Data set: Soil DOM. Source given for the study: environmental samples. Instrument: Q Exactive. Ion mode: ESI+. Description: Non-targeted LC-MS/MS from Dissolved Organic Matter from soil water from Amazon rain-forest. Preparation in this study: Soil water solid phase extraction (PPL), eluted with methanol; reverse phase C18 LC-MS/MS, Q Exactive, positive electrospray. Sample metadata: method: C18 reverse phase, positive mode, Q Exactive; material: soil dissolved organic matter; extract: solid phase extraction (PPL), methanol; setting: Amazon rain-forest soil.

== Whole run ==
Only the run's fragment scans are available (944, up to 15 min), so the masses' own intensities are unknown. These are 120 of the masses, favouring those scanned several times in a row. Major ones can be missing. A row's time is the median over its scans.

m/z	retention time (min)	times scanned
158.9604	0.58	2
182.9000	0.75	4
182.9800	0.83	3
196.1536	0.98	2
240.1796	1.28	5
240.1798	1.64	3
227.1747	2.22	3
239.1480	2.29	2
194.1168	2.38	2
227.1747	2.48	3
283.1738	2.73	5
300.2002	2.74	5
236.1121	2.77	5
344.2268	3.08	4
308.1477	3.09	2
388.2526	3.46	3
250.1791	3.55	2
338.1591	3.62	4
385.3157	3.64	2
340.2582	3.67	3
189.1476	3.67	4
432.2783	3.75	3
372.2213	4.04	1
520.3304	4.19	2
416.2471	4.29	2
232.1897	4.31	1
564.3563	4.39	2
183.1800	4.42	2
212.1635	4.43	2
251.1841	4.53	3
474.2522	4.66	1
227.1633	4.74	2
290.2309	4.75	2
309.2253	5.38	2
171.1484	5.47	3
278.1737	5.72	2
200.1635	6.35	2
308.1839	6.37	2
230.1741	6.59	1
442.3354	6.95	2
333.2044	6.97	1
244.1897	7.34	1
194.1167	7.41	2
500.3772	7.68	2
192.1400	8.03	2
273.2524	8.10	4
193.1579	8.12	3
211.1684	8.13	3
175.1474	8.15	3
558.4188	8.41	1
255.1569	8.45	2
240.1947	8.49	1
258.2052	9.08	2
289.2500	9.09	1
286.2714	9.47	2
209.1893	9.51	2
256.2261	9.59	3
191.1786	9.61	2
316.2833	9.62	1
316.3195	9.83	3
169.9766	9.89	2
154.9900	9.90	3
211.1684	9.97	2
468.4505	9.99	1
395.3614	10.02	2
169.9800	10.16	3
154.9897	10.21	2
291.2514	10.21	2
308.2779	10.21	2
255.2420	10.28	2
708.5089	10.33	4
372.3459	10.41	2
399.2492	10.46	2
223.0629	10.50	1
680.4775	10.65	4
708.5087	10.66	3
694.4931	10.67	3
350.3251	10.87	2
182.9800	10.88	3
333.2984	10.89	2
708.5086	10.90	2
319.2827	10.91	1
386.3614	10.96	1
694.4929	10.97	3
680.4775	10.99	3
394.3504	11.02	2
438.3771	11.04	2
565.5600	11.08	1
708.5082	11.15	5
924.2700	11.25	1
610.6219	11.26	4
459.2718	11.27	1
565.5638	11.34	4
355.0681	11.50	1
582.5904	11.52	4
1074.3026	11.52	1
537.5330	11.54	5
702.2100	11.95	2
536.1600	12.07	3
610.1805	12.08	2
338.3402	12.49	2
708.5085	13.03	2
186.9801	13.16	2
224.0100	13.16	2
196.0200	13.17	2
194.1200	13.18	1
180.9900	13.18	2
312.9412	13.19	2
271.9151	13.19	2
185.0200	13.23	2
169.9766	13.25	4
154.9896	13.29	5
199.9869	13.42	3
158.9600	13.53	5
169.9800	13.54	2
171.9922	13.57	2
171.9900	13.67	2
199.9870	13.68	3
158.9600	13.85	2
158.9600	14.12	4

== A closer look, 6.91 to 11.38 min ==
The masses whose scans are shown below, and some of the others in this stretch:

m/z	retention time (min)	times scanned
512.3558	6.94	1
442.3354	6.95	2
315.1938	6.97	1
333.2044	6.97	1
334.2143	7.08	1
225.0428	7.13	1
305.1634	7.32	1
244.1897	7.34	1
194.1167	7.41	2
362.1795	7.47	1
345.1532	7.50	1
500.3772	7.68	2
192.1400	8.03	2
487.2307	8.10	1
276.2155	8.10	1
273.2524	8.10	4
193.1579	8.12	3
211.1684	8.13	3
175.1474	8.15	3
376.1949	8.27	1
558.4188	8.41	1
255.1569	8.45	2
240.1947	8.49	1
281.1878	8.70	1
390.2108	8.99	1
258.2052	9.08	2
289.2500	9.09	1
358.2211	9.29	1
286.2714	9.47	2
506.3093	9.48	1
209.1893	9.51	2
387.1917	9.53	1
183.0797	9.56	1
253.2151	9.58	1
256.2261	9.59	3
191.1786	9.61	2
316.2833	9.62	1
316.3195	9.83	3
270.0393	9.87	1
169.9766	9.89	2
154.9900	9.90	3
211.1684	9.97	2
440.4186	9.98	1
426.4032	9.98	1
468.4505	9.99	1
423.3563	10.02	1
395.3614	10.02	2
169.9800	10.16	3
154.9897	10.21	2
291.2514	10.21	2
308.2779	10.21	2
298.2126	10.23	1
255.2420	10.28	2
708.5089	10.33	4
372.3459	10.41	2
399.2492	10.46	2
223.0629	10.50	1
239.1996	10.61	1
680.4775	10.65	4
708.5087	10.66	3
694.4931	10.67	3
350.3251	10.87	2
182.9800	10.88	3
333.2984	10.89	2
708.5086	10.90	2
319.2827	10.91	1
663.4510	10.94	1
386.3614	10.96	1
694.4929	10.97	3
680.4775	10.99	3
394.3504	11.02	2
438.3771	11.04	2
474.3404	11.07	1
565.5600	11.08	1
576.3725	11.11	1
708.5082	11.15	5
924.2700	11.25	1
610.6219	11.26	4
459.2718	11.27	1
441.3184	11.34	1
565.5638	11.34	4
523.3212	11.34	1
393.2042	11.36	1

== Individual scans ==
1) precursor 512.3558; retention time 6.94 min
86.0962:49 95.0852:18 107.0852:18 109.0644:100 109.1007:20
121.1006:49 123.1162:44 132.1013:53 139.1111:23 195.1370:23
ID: The ion is C28H50NO7+.
Peaks: m/z 86.0962 C5H12N+; m/z 95.0852 C7H11+; m/z 107.0852 C8H11+; m/z 109.0644 C7H9O+; m/z 109.1007 C8H13+; m/z 121.1006 C9H13+; m/z 123.1162 C9H15+; m/z 132.1013 C6H14NO2+; m/z 139.1111 C9H15O+; m/z 195.1370 C12H19O2+

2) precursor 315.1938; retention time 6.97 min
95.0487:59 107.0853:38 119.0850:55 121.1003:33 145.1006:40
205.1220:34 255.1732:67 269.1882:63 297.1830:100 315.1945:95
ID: The ion is C20H27O3+.
Peaks: m/z 95.0487 C6H7O+; m/z 107.0853 C8H11+; m/z 119.0850 C9H11+ (C11H16O3 lost); m/z 121.1003 C9H13+ (C11H14O3 lost); m/z 145.1006 C11H13+ (C9H14O3 lost); m/z 205.1220 C13H17O2+ (C7H10O lost); m/z 255.1732 C18H23O+ (C2H4O2 lost); m/z 269.1882 C19H25O+ (CH2O2 lost); m/z 297.1830 C20H25O2+ (H2O lost); m/z 315.1945 C20H27O3+ (precursor)

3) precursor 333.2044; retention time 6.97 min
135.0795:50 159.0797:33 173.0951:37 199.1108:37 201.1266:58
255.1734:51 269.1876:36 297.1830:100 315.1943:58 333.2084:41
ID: The ion is C20H29O4+.
Structure candidates for C20H28O4 [M+H]+, most likely first: 6% C=C1C2CC(=O)C3(CCC4C(C)(C)C(O)C(=O)CC4(C)C3C2)C1O; 5% C=CC1=C(C)C(=O)C=C2C1(O)CCC1C2(C)CC(O)C(O)C1(C)C; 5% CC(C)(O)c1ccc2c(c1)C(O)CC1C(C)(C(=O)O)CCCC21C; 84% not listed
Peaks: m/z 135.0795 C9H11O+ (C11H18O3 lost); m/z 159.0797 C11H11O+ (C9H18O3 lost); m/z 173.0951 C12H13O+ (C8H16O3 lost); m/z 199.1108 C14H15O+ (C6H14O3 lost); m/z 201.1266 C14H17O+ (C6H12O3 lost); m/z 255.1734 C18H23O+ (C2H6O3 lost); m/z 297.1830 C20H25O2+ (2 H2O lost); m/z 315.1943 C20H27O3+ (H2O lost); m/z 333.2084 C20H29O4+ (precursor)

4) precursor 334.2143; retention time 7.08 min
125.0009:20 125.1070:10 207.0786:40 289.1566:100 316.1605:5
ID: Neutral losses: C2H7N to 289.1566. Ranked ion formulas (unconfirmed): C15H32N3O3S+, score 0.75. The first would be C15H31N3O3S as [M+H]+. If C15H32N3O3S+: assigned product ions: 289.1566 C13H25N2O3S+, 207.0786 C7H15N2O3S+, 125.1070 C7H13N2+. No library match.

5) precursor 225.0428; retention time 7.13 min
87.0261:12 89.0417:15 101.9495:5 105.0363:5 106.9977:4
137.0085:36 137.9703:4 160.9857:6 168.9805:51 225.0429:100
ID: Best ion formula, uncertain: C8H17OS3+.
Structure candidates for C8H16OS3 [M+H]+, most likely first: 8% CC1(C)CS(=O)CC(C)(C)SS1 (in silico); 5% Foetisulfide A, CCC(C)SSCC=C[S+](C)[O-]; 4% CC1(C)CS(=O)C(C)(C)CSS1 (in silico); 3% CC1(C)CSSCC(C)(C)S1=O (in silico); 80% not listed
Peaks: m/z 87.0261 C4H7S+ (C4H10OS2 lost); m/z 89.0417 C4H9S+ (C4H8OS2 lost); m/z 105.0363 C4H9OS+ (C4H8S2 lost); m/z 106.9977 C3H7S2+ (C5H10OS lost); m/z 137.0085 C4H9OS2+ (C4H8S lost); m/z 168.9805 C4H9OS3+ (C4H8 lost); m/z 225.0429 C8H17OS3+ (precursor)

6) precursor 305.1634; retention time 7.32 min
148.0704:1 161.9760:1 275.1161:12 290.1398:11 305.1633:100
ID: Likely formula C20H20N2O ([M+H]+, ion C20H21N2O+).
Structure candidates for C20H20N2O [M+H]+, most likely first: 15% Cc1coc2c3ccc4c(c3c3[nH]cnc3c12)CCCC4(C)C; 3% CCC1C=C2c3nc4ccc(OC)cc4c4ccn(c34)CC2C1; 82% not listed
Peaks: m/z 275.1161 C18H15N2O+ (C2H6 lost); m/z 290.1398 C19H18N2O+•; m/z 305.1633 C20H21N2O+ (precursor)

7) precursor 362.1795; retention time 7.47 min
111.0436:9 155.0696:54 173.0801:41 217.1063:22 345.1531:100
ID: [M+NH4]+ of C16H24O8; best candidate, uncertain: 1,4,11,14-tetraoxacycloicosane-5,10,15,20-tetrone, O=C1CCCCC(=O)OCCOC(=O)CCCCC(=O)OCCO1. Likely class: Carboxylic acids and derivatives.
Structure candidates for C16H24O8 [M+NH4]+, most likely first: 54% 1,4,11,14-tetraoxacycloicosane-5,10,15,20-tetrone, O=C1CCCCC(=O)OCCOC(=O)CCCCC(=O)OCCO1; 3% 1,6,11,16-tetraoxacycloicosane-2,5,12,15-tetrone, O=C1CCC(=O)OCCCCOC(=O)CCC(=O)OCCCCO1; 43% not listed
Peaks: m/z 111.0436 C6H7O2+; m/z 155.0696 C8H11O3+; m/z 173.0801 C8H13O4+ (C8H15NO4 lost); m/z 217.1063 C10H17O5+ (C6H11NO3 lost); m/z 345.1531 C16H25O8+ (NH3 lost)

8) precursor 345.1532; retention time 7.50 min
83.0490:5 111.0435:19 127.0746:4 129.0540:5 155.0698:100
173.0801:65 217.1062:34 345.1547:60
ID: Comes out with scan 7, and together they fit one molecule, C16H24O8, as [M+NH4]+ there and [M+H]+ here. So this ion is probably C16H25O8+.
Peaks: m/z 83.0490 C5H7O+; m/z 111.0435 C6H7O2+; m/z 127.0746 C7H11O2+; m/z 129.0540 C6H9O3+; m/z 155.0698 C8H11O3+ (C8H14O5 lost); m/z 173.0801 C8H13O4+ (C8H12O4 lost); m/z 217.1062 C10H17O5+ (C6H8O3 lost); m/z 345.1547 C16H25O8+ (precursor)

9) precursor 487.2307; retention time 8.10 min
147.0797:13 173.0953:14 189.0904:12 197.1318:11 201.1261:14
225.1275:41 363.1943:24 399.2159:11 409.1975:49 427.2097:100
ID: The ion is C27H35O8+.
Peaks: m/z 147.0797 C10H11O+; m/z 173.0953 C12H13O+; m/z 189.0904 C12H13O2+; m/z 197.1318 C15H17+; m/z 201.1261 C14H17O+; m/z 363.1943 C24H27O3+ (C3H8O5 lost); m/z 399.2159 C24H31O5+ (C3H4O3 lost); m/z 427.2097 C25H31O6+ (C2H4O2 lost)

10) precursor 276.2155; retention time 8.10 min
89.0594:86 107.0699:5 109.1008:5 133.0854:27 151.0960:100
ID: Best ion formula, uncertain: C14H30NO4+.
Peaks: m/z 107.0699 C4H11O3+ (C10H19NO lost); m/z 109.1008 C8H13+; m/z 151.0960 C6H15O4+ (C8H15N lost)

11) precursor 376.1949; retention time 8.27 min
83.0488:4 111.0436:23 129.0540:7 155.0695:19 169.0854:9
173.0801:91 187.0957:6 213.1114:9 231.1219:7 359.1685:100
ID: Likely formula C17H26O8 ([M+NH4]+, ion C17H30NO8+).
Peaks: m/z 83.0488 C5H7O+; m/z 111.0436 C6H7O2+; m/z 129.0540 C6H9O3+; m/z 155.0695 C8H11O3+; m/z 169.0854 C9H13O3+; m/z 173.0801 C8H13O4+; m/z 187.0957 C9H15O4+ (C8H15NO4 lost); m/z 213.1114 C11H17O4+ (C6H13NO4 lost); m/z 231.1219 C11H19O5+ (C6H11NO3 lost); m/z 359.1685 C17H27O8+ (NH3 lost)

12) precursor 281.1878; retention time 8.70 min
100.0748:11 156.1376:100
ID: Best ion formula, uncertain: C12H29N2O3S+.
Peaks: m/z 100.0748 C5H10NO+; m/z 156.1376 C9H18NO+

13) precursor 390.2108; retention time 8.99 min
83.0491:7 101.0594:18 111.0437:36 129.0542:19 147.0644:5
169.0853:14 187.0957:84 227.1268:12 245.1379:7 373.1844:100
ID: The ion is C18H32NO8+. Likely class: Carboxylic acids and derivatives.
Peaks: m/z 83.0491 C5H7O+; m/z 101.0594 C5H9O2+; m/z 111.0437 C6H7O2+; m/z 129.0542 C6H9O3+; m/z 147.0644 C6H11O4+; m/z 169.0853 C9H13O3+; m/z 187.0957 C9H15O4+; m/z 227.1268 C12H19O4+ (C6H13NO4 lost); m/z 245.1379 C12H21O5+ (C6H11NO3 lost); m/z 373.1844 C18H29O8+ (NH3 lost)

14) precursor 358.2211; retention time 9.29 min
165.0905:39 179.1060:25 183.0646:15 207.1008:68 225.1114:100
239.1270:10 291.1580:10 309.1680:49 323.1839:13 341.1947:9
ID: Likely formula C18H28O6 ([M+NH4]+, ion C18H32NO6+).
Peaks: m/z 165.0905 C10H13O2+ (C8H19NO4 lost); m/z 179.1060 C11H15O2+ (C7H17NO4 lost); m/z 183.0646 C9H11O4+ (C9H21NO2 lost); m/z 225.1114 C12H17O4+ (C6H15NO2 lost); m/z 239.1270 C13H19O4+ (C5H13NO2 lost); m/z 291.1580 C17H23O4+; m/z 309.1680 C17H25O5+; m/z 323.1839 C18H27O5+ (H2O + NH3 lost); m/z 341.1947 C18H29O6+ (NH3 lost)

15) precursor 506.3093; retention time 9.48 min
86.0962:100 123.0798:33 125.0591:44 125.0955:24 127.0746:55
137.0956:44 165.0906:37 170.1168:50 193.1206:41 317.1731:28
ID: The ion is C28H44NO7+.
Peaks: m/z 86.0962 C5H12N+; m/z 123.0798 C8H11O+; m/z 125.0591 C7H9O2+; m/z 125.0955 C8H13O+; m/z 127.0746 C7H11O2+; m/z 137.0956 C9H13O+; m/z 165.0906 C10H13O2+; m/z 170.1168 C9H16NO2+; m/z 193.1206 C12H17O2+; m/z 317.1731 C19H25O4+ (C9H19NO3 lost)

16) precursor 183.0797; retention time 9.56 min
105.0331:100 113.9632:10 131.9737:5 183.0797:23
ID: Benzophenone, O=C(c1ccccc1)c1ccccc1; C13H10O, [M+H]+. No standard was run. Likely class: Benzene and substituted derivatives.
Structure candidates for C13H10O [M+H]+, most likely first: 93% Benzophenone, O=C(c1ccccc1)c1ccccc1; 7% not listed
Peaks: m/z 105.0331 C7H5O+ benzoyl; m/z 183.0797 C13H11O+ (precursor)

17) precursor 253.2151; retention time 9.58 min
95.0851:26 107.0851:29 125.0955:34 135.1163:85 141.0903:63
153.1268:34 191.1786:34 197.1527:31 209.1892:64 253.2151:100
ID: The ion is C16H29O2+.
Peaks: m/z 95.0851 C7H11+ (C9H18O2 lost); m/z 107.0851 C8H11+ (C8H18O2 lost); m/z 125.0955 C8H13O+ (C8H16O lost); m/z 135.1163 C10H15+ (C6H14O2 lost); m/z 141.0903 C8H13O2+ (C8H16 lost); m/z 153.1268 C10H17O+ (C6H12O lost); m/z 191.1786 C14H23+ (C2H6O2 lost); m/z 197.1527 C12H21O2+ (C4H8 lost); m/z 209.1892 C14H25O+ (C2H4O lost); m/z 253.2151 C16H29O2+ (precursor)

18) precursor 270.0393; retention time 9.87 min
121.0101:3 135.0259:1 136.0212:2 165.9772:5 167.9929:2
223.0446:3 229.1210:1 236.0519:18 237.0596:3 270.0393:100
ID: Likely formula C15H11NS2 ([M+H]+, ion C15H12NS2+). Likely class: Benzothiazoles.
Peaks: m/z 121.0101 C7H5S+ (C8H7NS lost); m/z 135.0259 C8H7S+ (C7H5NS lost); m/z 136.0212 C7H6NS+ (C8H6S lost); m/z 165.9772 C7H4NS2+ (C8H8 lost); m/z 167.9929 C7H6NS2+ (C8H6 lost); m/z 223.0446 C14H9NS+•; m/z 236.0519 C15H10NS+ (H2S lost); m/z 237.0596 C15H11NS+•; m/z 270.0393 C15H12NS2+ (precursor)

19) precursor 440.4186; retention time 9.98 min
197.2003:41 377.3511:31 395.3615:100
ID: Neutral losses: C2H7N to 395.3615. Ranked ion formulas (unconfirmed): C26H54N3O2+, score 0.83. The first would be C26H53N3O2 as [M+H]+. If C26H54N3O2+: assigned product ions: 395.3615 C24H47N2O2+, 377.3511 C24H45N2O+, 197.2003 C12H25N2+. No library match.

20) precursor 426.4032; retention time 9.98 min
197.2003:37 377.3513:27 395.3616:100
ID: Neutral losses: CH5N to 395.3616. Ranked ion formulas (unconfirmed): C25H52N3O2+, score 0.60. The first would be C25H51N3O2 as [M+H]+. If C25H52N3O2+: peaks explained: 395.3616 C24H47N2O2+, 377.3513 C24H45N2O+, 197.2003 C12H25N2+. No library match.

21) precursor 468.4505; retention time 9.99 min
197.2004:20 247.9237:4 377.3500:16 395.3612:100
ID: Ranked ion formulas (unconfirmed): C28H58N3O2+, score 0.30. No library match.

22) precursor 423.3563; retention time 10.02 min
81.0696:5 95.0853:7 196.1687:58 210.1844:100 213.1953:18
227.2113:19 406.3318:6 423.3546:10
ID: The ion is C25H47N2O3+.
Peaks: m/z 81.0696 C6H9+; m/z 95.0853 C7H11+; m/z 196.1687 C12H22NO+; m/z 210.1844 C13H24NO+; m/z 213.1953 C12H25N2O+; m/z 227.2113 C13H27N2O+ (C12H20O2 lost); m/z 423.3546 C25H47N2O3+ (precursor)

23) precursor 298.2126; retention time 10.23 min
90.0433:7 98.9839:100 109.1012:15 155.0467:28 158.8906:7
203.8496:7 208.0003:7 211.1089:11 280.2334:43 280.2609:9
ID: Likely formula C13H29O4P ([M+NH4]+, ion C13H33NO4P+). Likely class: Organic phosphoric acids and derivatives.
Peaks: m/z 98.9839 H4O4P+ (C13H29N lost); m/z 109.1012 C8H13+; m/z 155.0467 C4H12O4P+ (C9H21N lost); m/z 211.1089 C8H20O4P+ (C5H13N lost)

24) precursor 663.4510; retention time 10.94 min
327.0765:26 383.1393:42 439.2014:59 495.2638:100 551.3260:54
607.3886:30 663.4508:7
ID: Putatively Tris(2,4-di-tert-butylphenyl)phosphate (C42H63O4P, [M+H]+): c1(C(C)(C)C)ccc(OP(=O)(Oc2ccc(C(C)(C)C)cc2C(C)(C)C)Oc2ccc(C(C)(C)C)cc2C(C)(C)C)c(C(C)(C)C)c1. Belongs to Organic phosphoric acids and derivatives.
Peaks: m/z 383.1393 C22H24O4P+; m/z 439.2014 C26H32O4P+; m/z 495.2638 C30H40O4P+ (C12H24 lost); m/z 551.3260 C34H48O4P+ (C8H16 lost); m/z 607.3886 C38H56O4P+ (C4H8 lost); m/z 663.4508 C42H64O4P+ (precursor)

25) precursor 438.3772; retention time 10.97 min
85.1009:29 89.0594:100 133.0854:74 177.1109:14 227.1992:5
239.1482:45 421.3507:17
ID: Likely formula C23H48O6 ([M+NH4]+, ion C23H52NO6+). Likely class: Organooxygen compounds.
Peaks: m/z 85.1009 C6H13+; m/z 227.1992 C14H27O2+; m/z 239.1482 C10H23O6+ (C13H29N lost); m/z 421.3507 C23H49O6+ (NH3 lost)

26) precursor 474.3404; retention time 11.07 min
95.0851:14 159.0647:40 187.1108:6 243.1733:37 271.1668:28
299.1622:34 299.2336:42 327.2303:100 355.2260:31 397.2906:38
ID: Fragments with one fitting formula: 159.0647 C7H11O4+, 95.0851 C7H11+. No formula scored well. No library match.

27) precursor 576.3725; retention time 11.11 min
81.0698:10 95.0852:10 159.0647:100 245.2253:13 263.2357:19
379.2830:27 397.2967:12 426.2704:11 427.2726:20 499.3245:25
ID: [M+NH4]+ of C29H50O10; a weak lead is 2,3-diacetyloxypropyl 9,10-diacetyloxyoctadecanoate, CCCCCCCCC(OC(C)=O)C(CCCCCCCC(=O)OCC(COC(C)=O)OC(C)=O)OC(C)=O or something close to it.
Structure candidates for C29H50O10 [M+NH4]+, most likely first: 11% 2,3-diacetyloxypropyl 9,10-diacetyloxyoctadecanoate, CCCCCCCCC(OC(C)=O)C(CCCCCCCC(=O)OCC(COC(C)=O)OC(C)=O)OC(C)=O; 3% 1,3-diacetyloxypropan-2-yl 9,10-diacetyloxyoctadecanoate, CCCCCCCCC(OC(C)=O)C(CCCCCCCC(=O)OC(COC(C)=O)COC(C)=O)OC(C)=O; 86% not listed
Peaks: m/z 81.0698 C6H9+; m/z 95.0852 C7H11+; m/z 159.0647 C7H11O4+; m/z 245.2253 C18H29+; m/z 263.2357 C18H31O+; m/z 379.2830 C23H39O4+ (C6H15NO6 lost); m/z 397.2967 C26H39NO2+•; m/z 499.3245 C27H47O8+ (C2H7NO2 lost)

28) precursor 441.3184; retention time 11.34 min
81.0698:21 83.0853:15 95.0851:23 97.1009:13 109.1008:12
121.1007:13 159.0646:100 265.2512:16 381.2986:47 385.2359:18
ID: Likely formula C25H44O6 ([M+H]+, ion C25H45O6+). Likely class: Glycerolipids.
Peaks: m/z 81.0698 C6H9+; m/z 83.0853 C6H11+; m/z 95.0851 C7H11+; m/z 97.1009 C7H13+; m/z 109.1008 C8H13+; m/z 121.1007 C9H13+; m/z 159.0646 C7H11O4+; m/z 265.2512 C18H33O+ (C7H12O5 lost); m/z 381.2986 C23H41O4+ (C2H4O2 lost)

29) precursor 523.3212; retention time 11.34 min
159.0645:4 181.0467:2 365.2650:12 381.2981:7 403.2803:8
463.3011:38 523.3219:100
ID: [M+Na]+ of C27H48O8; a weak lead is 2,3-diacetyloxypropyl 12-acetyloxyoctadecanoate, CCCCCCC(CCCCCCCCCCC(=O)OCC(COC(C)=O)OC(C)=O)OC(C)=O or something close to it.
Structure candidates for C27H48O8 [M+Na]+, most likely first: 37% 2,3-diacetyloxypropyl 12-acetyloxyoctadecanoate, CCCCCCC(CCCCCCCCCCC(=O)OCC(COC(C)=O)OC(C)=O)OC(C)=O; 7% 1,3-diacetyloxypropan-2-yl 12-acetyloxyoctadecanoate, CCCCCCC(CCCCCCCCCCC(=O)OC(COC(C)=O)COC(C)=O)OC(C)=O; 6% CCCCCCCC(CCCCCCCCCC(=O)OCC(COC(C)=O)OC(C)=O)OC(C)=O; 3% 2,3-diacetyloxypropyl 3-acetyloxyoctadecanoate, CCCCCCCCCCCCCCCC(CC(=O)OCC(COC(C)=O)OC(C)=O)OC(C)=O; 47% not listed
Peaks: m/z 159.0645 C7H11O4+; m/z 181.0467 C7H10NaO4+; m/z 365.2650 C20H38NaO4+ (C7H10O4 lost); m/z 381.2981 C23H41O4+ (C4H7NaO4 lost); m/z 403.2803 C23H40NaO4+ (C4H8O4 lost); m/z 463.3011 C25H44NaO6+ (C2H4O2 lost); m/z 523.3219 C27H48NaO8+ (precursor)

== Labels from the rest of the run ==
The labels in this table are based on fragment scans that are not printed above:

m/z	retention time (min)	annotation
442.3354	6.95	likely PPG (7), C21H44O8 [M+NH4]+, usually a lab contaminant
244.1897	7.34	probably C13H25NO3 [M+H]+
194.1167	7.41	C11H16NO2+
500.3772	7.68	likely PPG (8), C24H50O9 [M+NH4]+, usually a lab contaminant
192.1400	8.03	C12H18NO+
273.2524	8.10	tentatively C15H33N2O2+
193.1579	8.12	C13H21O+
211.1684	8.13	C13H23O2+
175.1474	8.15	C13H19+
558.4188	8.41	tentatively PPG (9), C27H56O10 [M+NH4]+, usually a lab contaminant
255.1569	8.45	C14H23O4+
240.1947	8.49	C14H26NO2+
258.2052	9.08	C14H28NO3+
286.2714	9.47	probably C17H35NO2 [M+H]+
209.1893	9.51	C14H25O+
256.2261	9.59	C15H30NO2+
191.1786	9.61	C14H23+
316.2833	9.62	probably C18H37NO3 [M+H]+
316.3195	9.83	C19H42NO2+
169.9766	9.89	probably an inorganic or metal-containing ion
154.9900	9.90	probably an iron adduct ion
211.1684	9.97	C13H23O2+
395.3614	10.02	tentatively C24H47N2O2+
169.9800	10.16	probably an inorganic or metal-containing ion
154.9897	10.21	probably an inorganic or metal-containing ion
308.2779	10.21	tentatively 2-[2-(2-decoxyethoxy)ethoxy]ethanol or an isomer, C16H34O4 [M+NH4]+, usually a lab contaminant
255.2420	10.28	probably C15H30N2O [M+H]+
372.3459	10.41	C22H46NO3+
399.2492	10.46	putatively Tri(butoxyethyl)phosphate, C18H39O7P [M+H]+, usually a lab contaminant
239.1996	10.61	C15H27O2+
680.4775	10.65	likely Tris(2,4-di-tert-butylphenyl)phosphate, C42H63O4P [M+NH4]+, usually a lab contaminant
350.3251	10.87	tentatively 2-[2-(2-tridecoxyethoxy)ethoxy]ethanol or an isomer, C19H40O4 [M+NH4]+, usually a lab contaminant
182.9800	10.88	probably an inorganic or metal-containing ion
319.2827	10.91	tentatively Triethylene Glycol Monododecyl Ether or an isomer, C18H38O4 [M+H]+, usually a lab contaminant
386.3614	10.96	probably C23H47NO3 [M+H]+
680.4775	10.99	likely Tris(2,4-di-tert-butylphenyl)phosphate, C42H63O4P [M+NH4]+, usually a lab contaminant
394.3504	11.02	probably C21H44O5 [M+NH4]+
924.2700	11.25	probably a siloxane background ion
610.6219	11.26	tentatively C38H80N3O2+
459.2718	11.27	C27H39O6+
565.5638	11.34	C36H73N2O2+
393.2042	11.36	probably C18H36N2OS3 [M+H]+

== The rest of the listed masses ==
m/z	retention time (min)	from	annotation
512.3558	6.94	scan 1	C28H50NO7+
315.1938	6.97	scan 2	C20H27O3+
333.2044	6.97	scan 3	C20H29O4+
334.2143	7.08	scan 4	unlabelled
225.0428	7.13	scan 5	tentatively C8H17OS3+
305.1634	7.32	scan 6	probably C20H20N2O [M+H]+
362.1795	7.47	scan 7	tentatively 1,4,11,14-tetraoxacycloicosane-5,10,15,20-tetrone, C16H24O8 [M+NH4]+, usually a lab contaminant
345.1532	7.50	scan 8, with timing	probably [M+H]+ of the molecule that gives 362.1795 (C16H24O8), usually a lab contaminant
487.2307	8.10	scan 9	C27H35O8+
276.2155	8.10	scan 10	tentatively C14H30NO4+
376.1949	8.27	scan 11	probably C17H26O8 [M+NH4]+
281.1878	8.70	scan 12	tentatively C12H29N2O3S+
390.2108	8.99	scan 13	C18H32NO8+
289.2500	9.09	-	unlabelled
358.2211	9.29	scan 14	probably C18H28O6 [M+NH4]+
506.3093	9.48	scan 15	C28H44NO7+
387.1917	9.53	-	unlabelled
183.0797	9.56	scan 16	Benzophenone, C13H10O [M+H]+, usually a lab contaminant
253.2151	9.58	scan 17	C16H29O2+
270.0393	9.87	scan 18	probably C15H11NS2 [M+H]+
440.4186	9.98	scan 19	unlabelled
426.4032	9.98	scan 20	unlabelled
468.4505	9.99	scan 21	unlabelled
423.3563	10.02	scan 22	C25H47N2O3+
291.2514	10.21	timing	probably [M+H]+ of the molecule that gives 308.2779 (tentatively 2-[2-(2-decoxyethoxy)ethoxy]ethanol or an isomer), usually a lab contaminant
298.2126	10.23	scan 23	probably C13H29O4P [M+NH4]+
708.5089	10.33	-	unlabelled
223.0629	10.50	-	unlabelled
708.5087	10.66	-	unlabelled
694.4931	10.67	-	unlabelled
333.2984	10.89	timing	probably [M+H]+ of the molecule that gives 350.3251 (tentatively 2-[2-(2-tridecoxyethoxy)ethoxy]ethanol or an isomer), usually a lab contaminant
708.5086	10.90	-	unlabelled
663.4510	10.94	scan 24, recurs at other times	putatively Tris(2,4-di-tert-butylphenyl)phosphate, C42H63O4P [M+H]+, usually a lab contaminant (perhaps background, or a peak's tail)
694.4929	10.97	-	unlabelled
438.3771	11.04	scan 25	probably C23H48O6 [M+NH4]+
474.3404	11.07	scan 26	unlabelled
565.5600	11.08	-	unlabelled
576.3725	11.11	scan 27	tentatively 2,3-diacetyloxypropyl 9,10-diacetyloxyoctadecanoate or an isomer, C29H50O10 [M+NH4]+
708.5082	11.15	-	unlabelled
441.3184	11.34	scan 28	probably C25H44O6 [M+H]+
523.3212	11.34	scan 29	tentatively 2,3-diacetyloxypropyl 12-acetyloxyoctadecanoate or an isomer, C27H48O8 [M+Na]+

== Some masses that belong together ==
- At 7.47 min, 2 masses probably come from one molecule, tentatively 1,4,11,14-tetraoxacycloicosane-5,10,15,20-tetrone (C16H24O8), usually a lab contaminant: 362.1795 [M+NH4]+ and 345.1532 [M+H]+.
- At 10.21 min, 2 masses probably come from one molecule, tentatively 2-[2-(2-decoxyethoxy)ethoxy]ethanol or an isomer (C16H34O4), usually a lab contaminant: 308.2779 [M+NH4]+ and 291.2514 [M+H]+.
- At 10.87 min, 2 masses probably come from one molecule, tentatively 2-[2-(2-tridecoxyethoxy)ethoxy]ethanol or an isomer (C19H40O4), usually a lab contaminant: 350.3251 [M+NH4]+ and 333.2984 [M+H]+.